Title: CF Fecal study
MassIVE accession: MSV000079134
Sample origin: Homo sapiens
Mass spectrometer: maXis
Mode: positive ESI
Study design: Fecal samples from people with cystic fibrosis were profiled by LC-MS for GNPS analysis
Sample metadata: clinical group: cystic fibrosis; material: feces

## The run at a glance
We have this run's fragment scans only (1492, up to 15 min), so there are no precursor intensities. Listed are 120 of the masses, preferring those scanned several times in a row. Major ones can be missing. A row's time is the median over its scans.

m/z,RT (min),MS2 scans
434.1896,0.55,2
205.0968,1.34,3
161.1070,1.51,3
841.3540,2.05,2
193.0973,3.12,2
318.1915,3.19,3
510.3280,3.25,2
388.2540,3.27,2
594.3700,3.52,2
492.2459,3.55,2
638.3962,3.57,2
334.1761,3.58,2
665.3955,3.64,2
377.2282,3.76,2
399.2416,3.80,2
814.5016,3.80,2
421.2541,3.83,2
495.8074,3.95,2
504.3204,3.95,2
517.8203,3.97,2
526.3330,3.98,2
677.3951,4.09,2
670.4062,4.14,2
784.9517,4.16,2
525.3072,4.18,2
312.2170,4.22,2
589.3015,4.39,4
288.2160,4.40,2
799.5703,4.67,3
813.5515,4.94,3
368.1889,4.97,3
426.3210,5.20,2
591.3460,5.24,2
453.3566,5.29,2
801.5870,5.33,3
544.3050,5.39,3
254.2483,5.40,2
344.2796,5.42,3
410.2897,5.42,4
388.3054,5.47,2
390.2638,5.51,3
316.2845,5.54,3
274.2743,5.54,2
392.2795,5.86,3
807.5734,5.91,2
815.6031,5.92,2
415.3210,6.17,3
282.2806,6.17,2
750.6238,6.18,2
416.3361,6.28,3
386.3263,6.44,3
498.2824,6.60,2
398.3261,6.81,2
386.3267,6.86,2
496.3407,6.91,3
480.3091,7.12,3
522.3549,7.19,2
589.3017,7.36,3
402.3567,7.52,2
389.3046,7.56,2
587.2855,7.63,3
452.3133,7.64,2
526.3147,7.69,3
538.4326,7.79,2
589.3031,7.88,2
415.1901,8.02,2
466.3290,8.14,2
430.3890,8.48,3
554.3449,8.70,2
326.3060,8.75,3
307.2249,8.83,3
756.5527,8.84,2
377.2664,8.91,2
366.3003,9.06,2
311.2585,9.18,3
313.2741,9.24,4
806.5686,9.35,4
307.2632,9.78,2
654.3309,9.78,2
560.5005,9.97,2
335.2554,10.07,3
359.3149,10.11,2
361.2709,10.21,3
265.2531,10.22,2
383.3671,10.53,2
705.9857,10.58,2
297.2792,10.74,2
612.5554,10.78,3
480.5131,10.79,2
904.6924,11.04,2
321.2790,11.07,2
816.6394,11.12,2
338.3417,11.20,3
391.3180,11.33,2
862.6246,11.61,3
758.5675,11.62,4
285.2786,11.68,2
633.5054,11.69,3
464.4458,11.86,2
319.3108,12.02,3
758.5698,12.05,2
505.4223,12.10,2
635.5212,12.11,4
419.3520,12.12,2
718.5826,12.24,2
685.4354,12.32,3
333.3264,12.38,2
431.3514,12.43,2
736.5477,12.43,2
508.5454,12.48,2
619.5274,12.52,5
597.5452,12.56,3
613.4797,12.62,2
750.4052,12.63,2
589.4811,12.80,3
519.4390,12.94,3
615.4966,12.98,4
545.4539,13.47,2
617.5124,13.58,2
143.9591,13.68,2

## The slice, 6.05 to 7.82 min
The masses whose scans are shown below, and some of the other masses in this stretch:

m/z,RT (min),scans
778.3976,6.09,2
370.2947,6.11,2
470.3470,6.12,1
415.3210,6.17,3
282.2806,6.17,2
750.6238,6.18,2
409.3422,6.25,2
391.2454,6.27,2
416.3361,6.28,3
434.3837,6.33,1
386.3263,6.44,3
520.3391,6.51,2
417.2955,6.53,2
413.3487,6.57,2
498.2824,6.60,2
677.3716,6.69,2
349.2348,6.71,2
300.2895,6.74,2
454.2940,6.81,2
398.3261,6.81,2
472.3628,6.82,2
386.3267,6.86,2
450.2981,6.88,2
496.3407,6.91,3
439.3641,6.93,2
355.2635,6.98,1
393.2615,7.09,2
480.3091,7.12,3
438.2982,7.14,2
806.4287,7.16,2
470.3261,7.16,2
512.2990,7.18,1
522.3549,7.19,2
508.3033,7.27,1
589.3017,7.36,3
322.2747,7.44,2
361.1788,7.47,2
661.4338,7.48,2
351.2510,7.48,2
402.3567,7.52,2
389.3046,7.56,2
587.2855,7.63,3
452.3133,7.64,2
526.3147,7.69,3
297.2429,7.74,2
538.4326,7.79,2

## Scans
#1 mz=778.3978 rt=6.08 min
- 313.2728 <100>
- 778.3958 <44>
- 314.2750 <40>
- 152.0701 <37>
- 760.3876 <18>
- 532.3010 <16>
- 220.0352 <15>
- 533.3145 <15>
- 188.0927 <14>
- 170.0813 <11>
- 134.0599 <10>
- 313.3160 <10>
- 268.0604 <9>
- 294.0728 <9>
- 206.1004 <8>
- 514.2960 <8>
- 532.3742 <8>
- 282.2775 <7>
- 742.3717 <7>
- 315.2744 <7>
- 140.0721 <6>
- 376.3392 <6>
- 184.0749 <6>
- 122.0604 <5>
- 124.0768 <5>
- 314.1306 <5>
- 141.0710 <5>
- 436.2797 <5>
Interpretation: Mass differences fit H2O to 760.3876. Small ions: 122.0604 C7H8NO+.

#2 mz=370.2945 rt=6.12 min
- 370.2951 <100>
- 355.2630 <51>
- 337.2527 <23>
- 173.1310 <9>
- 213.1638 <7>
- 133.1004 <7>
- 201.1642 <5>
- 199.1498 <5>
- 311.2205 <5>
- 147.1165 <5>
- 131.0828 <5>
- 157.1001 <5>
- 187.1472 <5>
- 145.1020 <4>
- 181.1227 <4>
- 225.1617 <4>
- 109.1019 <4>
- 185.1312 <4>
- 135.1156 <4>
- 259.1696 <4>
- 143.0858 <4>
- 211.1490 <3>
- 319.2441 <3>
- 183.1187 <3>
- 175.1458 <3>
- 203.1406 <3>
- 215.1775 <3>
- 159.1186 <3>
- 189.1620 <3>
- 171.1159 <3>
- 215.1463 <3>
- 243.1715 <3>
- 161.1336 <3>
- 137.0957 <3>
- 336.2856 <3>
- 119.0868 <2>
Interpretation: Tentative composition C21H40NO4+. This scan alone may not settle the call.

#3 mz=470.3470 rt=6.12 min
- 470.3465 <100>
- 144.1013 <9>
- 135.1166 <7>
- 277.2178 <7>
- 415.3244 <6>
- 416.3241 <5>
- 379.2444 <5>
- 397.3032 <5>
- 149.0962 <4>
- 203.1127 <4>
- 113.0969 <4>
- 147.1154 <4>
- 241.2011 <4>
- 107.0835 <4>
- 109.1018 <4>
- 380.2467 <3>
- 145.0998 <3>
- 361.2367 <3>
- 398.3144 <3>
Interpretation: Tentative composition C26H48NO6+.

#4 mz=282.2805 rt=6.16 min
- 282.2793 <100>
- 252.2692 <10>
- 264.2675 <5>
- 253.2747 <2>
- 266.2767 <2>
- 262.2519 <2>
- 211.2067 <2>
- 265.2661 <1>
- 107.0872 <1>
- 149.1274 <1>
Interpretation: Ion formula C18H36NO+; adduct and structure open.
Assigned peaks:
211.2067 C14H27O+
252.2692 C17H34N+
264.2675 C18H34N+
282.2793 C18H36NO+ precursor

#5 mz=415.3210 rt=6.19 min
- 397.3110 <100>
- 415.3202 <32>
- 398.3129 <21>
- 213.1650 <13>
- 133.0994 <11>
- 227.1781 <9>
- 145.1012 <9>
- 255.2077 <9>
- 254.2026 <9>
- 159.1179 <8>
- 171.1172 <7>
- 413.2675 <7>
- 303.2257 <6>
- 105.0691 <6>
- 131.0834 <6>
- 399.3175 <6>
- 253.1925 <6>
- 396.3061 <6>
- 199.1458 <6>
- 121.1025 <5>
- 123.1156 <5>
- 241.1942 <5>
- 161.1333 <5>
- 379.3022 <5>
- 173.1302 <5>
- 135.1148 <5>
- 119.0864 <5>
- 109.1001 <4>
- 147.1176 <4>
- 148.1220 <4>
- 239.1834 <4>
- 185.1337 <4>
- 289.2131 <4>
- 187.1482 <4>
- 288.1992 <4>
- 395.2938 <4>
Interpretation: Ion formula C27H43O3+; adduct and structure open. Another ion of the same compound would help confirm this.
Assigned peaks:
105.0691 C8H9+
109.1001 C8H13+
119.0864 C9H11+
123.1156 C9H15+
145.1012 C11H13+
147.1176 C11H15+
161.1333 C12H17+
171.1172 C13H15+
213.1650 C16H21+
227.1781 C17H23+
241.1942 C18H25+
397.3110 C27H41O2+
415.3202 C27H43O3+ precursor

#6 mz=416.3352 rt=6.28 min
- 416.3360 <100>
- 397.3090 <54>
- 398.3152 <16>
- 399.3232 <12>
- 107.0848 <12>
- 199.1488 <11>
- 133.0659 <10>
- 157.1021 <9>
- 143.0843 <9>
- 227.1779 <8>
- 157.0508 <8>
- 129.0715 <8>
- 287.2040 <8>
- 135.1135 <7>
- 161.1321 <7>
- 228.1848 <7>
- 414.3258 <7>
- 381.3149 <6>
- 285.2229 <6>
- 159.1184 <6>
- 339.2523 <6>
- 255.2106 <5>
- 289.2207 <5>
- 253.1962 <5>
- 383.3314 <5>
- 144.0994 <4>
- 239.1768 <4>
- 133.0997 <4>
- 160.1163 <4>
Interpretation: Small ions: 161.1321 C12H17+, 157.1021 C12H13+.

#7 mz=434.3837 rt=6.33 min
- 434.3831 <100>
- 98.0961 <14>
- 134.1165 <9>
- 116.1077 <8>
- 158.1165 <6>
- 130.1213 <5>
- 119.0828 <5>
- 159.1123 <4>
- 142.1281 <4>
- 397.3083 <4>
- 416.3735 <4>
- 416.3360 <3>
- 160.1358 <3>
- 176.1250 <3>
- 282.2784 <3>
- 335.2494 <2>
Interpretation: Mass differences fit H2O to 416.3735. Ranked ion formulas (unconfirmed): C24H52NO5+ 0.86. Assuming C24H52NO5+: fragment formulas: 416.3735 C24H50NO4+, 158.1165 C8H16NO2+, 134.1165 C6H16NO2+, 130.1213 C7H16NO+, 116.1077 C6H14NO+, 98.0961 C6H12N+.

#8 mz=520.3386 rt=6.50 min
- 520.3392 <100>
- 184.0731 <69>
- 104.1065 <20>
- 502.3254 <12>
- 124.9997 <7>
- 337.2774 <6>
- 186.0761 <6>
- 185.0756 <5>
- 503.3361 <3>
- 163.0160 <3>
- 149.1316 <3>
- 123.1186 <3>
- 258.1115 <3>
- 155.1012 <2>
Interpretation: Level 3: LPC 18:2 | C26H50NO7P | [M+H]+. The chain is known only by its carbons and double bonds.
Assigned peaks:
104.1065 C5H14NO+
124.9997 C2H6O4P+
149.1316 C11H17+
163.0160 C5H8O4P+
184.0731 C5H15NO4P+
502.3254 C26H49NO6P+
520.3392 C26H51NO7P+ precursor

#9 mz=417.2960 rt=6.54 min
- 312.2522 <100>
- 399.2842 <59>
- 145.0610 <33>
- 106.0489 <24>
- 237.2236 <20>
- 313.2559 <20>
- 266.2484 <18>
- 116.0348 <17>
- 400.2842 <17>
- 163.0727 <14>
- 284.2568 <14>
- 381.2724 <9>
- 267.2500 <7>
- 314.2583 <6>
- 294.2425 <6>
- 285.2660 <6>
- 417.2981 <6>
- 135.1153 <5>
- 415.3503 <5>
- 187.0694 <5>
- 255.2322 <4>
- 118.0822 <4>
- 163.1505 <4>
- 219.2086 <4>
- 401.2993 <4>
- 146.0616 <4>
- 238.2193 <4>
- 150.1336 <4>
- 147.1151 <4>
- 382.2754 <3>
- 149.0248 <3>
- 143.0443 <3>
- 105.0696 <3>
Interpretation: Likely formula C21H40N2O6 ([M+H]+, ion C21H41N2O6+).
Assigned peaks:
106.0489 C3H8NO3+
116.0348 C4H6NO3+
145.0610 C5H9N2O3+
255.2322 C16H31O2+
266.2484 C17H32NO+
284.2568 C17H34NO2+
294.2425 C18H32NO2+
312.2522 C18H34NO3+
381.2724 C21H37N2O4+
399.2842 C21H39N2O5+
417.2981 C21H41N2O6+ precursor
Chance of each structure for C21H40N2O6 [M+H]+:
CCCCCCCCCCCCCC(O)CC(=O)NCC(=O)NC(CO)C(=O)O (in silico) 20%
CC(C)CCCCCCCCCCC(O)CC(=O)NCC(=O)NC(CO)C(=O)O (in silico) 4%
other 76%

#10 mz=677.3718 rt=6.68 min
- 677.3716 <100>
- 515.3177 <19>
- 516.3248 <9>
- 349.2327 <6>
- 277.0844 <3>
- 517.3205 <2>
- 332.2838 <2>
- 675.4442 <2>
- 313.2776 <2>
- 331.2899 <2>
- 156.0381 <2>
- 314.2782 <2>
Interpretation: Tentative composition C31H58NaO14+.
Assigned peaks:
349.2327 C19H34NaO4+
515.3177 C25H48NaO9+
677.3716 C31H58NaO14+ precursor

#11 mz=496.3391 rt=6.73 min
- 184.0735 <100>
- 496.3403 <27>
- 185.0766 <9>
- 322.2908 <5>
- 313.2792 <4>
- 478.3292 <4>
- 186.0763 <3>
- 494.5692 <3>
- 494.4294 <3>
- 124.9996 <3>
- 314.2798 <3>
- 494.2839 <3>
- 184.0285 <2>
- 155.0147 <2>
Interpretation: Ion formula C24H51NO7P+; adduct and structure open.
Assigned peaks:
184.0735 C5H15NO4P+
496.3403 C24H51NO7P+ precursor

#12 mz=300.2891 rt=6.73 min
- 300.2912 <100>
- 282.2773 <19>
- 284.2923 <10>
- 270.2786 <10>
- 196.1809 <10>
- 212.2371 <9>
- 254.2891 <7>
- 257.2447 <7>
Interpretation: Likely formula C18H37NO2 ([M+H]+, ion C18H38NO2+).
Assigned peaks:
212.2371 C14H30N+
270.2786 C17H36NO+
282.2773 C18H36NO+
300.2912 C18H38NO2+ precursor

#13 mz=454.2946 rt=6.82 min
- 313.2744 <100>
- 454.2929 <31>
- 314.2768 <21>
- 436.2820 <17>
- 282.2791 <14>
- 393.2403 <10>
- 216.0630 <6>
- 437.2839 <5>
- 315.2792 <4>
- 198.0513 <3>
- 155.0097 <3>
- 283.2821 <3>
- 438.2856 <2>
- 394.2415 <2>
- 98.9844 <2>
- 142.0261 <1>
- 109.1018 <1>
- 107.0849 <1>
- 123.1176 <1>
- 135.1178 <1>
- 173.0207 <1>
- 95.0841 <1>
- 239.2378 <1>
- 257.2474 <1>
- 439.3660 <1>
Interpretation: LPE 16:0, C21H44NO7P, [M+H]+; lysophosphatidylethanolamine by its class-specific fragments.
Assigned peaks:
216.0630 C5H15NO6P+
282.2791 C18H36NO+
313.2744 C19H37O3+
393.2403 C19H38O6P+
436.2820 C21H43NO6P+
454.2929 C21H45NO7P+ precursor

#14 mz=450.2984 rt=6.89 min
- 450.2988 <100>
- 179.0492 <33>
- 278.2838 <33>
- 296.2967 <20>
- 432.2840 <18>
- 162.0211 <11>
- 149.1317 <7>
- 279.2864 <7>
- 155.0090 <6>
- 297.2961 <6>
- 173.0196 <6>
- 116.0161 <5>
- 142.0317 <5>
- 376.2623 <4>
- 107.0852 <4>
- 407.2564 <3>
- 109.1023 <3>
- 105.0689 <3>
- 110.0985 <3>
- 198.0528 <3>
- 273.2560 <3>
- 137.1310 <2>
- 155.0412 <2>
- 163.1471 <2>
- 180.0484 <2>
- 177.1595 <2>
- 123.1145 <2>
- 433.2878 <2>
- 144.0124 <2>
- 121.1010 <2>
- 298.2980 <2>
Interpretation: Tentative composition C22H45NO6P+.
Assigned peaks:
105.0689 C8H9+
107.0852 C8H11+
121.1010 C9H13+
149.1317 C11H17+
155.0090 C3H8O5P+
163.1471 C12H19+
173.0196 C3H10O6P+
198.0528 C5H13NO5P+
273.2560 C20H33+
278.2838 C19H36N+
296.2967 C19H38NO+
376.2623 C19H39NO4P+
407.2564 C20H40O6P+
432.2840 C22H43NO5P+
450.2988 C22H45NO6P+ precursor

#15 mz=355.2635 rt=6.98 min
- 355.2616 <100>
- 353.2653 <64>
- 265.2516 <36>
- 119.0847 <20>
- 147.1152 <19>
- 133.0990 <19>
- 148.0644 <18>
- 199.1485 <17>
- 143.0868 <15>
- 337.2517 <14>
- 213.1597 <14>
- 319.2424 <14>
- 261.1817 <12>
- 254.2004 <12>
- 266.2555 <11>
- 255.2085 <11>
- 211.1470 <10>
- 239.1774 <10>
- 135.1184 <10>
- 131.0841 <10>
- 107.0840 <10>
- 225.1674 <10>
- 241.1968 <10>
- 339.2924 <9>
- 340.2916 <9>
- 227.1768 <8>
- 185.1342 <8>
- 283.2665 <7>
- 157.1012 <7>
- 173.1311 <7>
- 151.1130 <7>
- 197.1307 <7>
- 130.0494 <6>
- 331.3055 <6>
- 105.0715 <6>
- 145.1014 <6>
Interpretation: Ion formula C24H35O2+; adduct and structure open.

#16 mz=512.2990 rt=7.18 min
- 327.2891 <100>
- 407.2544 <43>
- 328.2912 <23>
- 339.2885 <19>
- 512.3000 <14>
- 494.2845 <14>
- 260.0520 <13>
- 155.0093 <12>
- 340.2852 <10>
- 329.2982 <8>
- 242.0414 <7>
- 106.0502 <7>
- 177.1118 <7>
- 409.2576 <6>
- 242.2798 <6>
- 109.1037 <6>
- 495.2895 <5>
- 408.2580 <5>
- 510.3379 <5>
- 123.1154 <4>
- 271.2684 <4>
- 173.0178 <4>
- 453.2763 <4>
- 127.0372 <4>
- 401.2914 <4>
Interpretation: Likely the lipid LPS 17:0 (C23H46NO9P, [M+H]+).
Assigned peaks:
106.0502 C3H8NO3+
155.0093 C3H8O5P+
177.1118 C8H17O4+
242.0414 C6H13NO7P+
260.0520 C6H15NO8P+
327.2891 C20H39O3+
339.2885 C21H39O3+
340.2852 C20H38NO3+
407.2544 C20H40O6P+
494.2845 C23H45NO8P+
512.3000 C23H47NO9P+ precursor

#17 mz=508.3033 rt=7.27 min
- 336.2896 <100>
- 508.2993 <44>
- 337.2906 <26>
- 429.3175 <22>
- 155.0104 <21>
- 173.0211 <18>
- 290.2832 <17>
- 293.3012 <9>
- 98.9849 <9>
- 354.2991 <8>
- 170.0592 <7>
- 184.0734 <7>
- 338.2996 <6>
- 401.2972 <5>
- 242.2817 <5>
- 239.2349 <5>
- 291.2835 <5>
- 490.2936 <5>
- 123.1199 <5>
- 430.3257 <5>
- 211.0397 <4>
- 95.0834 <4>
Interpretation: Tentative composition C24H47NO8P+.
Assigned peaks:
98.9849 H4O4P+
155.0104 C3H8O5P+
170.0592 C11H8NO+
173.0211 C3H10O6P+
184.0734 C5H15NO4P+
211.0397 C13H7O3+
239.2349 C16H31O+
290.2832 C20H36N+
336.2896 C21H38NO2+
354.2991 C21H40NO3+
490.2936 C24H45NO7P+
508.2993 C24H47NO8P+ precursor

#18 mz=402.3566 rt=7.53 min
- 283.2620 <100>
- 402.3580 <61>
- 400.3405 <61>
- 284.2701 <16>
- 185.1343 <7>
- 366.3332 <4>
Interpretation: Tentative composition C23H48NO4+.
Assigned peaks:
283.2620 C18H35O2+
402.3580 C23H48NO4+ precursor

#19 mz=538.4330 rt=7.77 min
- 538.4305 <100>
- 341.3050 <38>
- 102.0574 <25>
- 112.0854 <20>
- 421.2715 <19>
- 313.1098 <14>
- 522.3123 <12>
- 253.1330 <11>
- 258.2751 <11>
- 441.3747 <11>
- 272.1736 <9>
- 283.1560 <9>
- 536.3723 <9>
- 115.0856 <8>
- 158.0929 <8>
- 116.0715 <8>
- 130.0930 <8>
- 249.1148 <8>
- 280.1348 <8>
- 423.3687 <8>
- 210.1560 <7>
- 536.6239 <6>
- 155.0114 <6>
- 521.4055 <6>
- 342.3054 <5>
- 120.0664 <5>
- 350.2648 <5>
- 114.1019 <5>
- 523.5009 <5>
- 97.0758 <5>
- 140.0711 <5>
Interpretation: Mass differences fit NH3 to 521.4055. Small ions: 140.0711 C7H10NO2+, 116.0715 C5H10NO2+, 115.0856 C5H11N2O+, 114.1019 C5H12N3+, 97.0758 C5H9N2+.

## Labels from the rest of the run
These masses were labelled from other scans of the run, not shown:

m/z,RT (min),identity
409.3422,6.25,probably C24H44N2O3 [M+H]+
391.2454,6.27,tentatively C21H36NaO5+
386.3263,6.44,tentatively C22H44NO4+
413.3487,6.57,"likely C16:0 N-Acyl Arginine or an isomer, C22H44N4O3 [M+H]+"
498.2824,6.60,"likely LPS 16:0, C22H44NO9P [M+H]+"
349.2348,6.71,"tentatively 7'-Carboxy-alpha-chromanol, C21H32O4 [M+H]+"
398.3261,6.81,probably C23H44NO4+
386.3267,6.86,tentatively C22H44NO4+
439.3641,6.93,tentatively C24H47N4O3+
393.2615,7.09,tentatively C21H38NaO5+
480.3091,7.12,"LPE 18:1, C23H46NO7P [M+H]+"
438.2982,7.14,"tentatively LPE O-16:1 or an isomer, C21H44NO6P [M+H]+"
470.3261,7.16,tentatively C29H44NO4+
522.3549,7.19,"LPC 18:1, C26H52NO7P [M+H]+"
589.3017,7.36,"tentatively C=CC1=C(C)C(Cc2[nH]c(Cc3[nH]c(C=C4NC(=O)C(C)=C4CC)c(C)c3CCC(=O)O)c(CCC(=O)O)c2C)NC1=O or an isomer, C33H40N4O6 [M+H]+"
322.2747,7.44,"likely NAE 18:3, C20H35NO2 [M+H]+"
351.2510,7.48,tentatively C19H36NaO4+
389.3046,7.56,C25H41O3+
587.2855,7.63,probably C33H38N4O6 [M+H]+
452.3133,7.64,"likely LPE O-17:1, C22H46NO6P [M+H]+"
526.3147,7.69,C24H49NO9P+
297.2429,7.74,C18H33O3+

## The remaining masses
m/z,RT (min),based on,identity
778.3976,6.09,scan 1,not assigned
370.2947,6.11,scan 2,tentatively C21H40NO4+
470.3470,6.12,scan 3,tentatively C26H48NO6+
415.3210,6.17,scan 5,probably C27H43O3+
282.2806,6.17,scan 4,C18H36NO+
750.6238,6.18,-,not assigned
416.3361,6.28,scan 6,not assigned
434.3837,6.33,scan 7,not assigned
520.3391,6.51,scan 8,"LPC 18:2, C26H50NO7P [M+H]+"
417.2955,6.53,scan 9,probably C21H40N2O6 [M+H]+
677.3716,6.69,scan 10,tentatively C31H58NaO14+
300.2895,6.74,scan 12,probably C18H37NO2 [M+H]+
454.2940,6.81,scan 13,"LPE 16:0, C21H44NO7P [M+H]+"
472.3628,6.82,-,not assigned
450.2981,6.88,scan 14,tentatively C22H45NO6P+
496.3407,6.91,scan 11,C24H51NO7P+
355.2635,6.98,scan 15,probably C24H35O2+
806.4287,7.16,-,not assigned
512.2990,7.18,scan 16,"likely LPS 17:0, C23H46NO9P [M+H]+"
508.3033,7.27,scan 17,tentatively C24H47NO8P+
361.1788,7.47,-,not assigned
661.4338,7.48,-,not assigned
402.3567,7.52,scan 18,tentatively C23H48NO4+
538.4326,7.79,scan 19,not assigned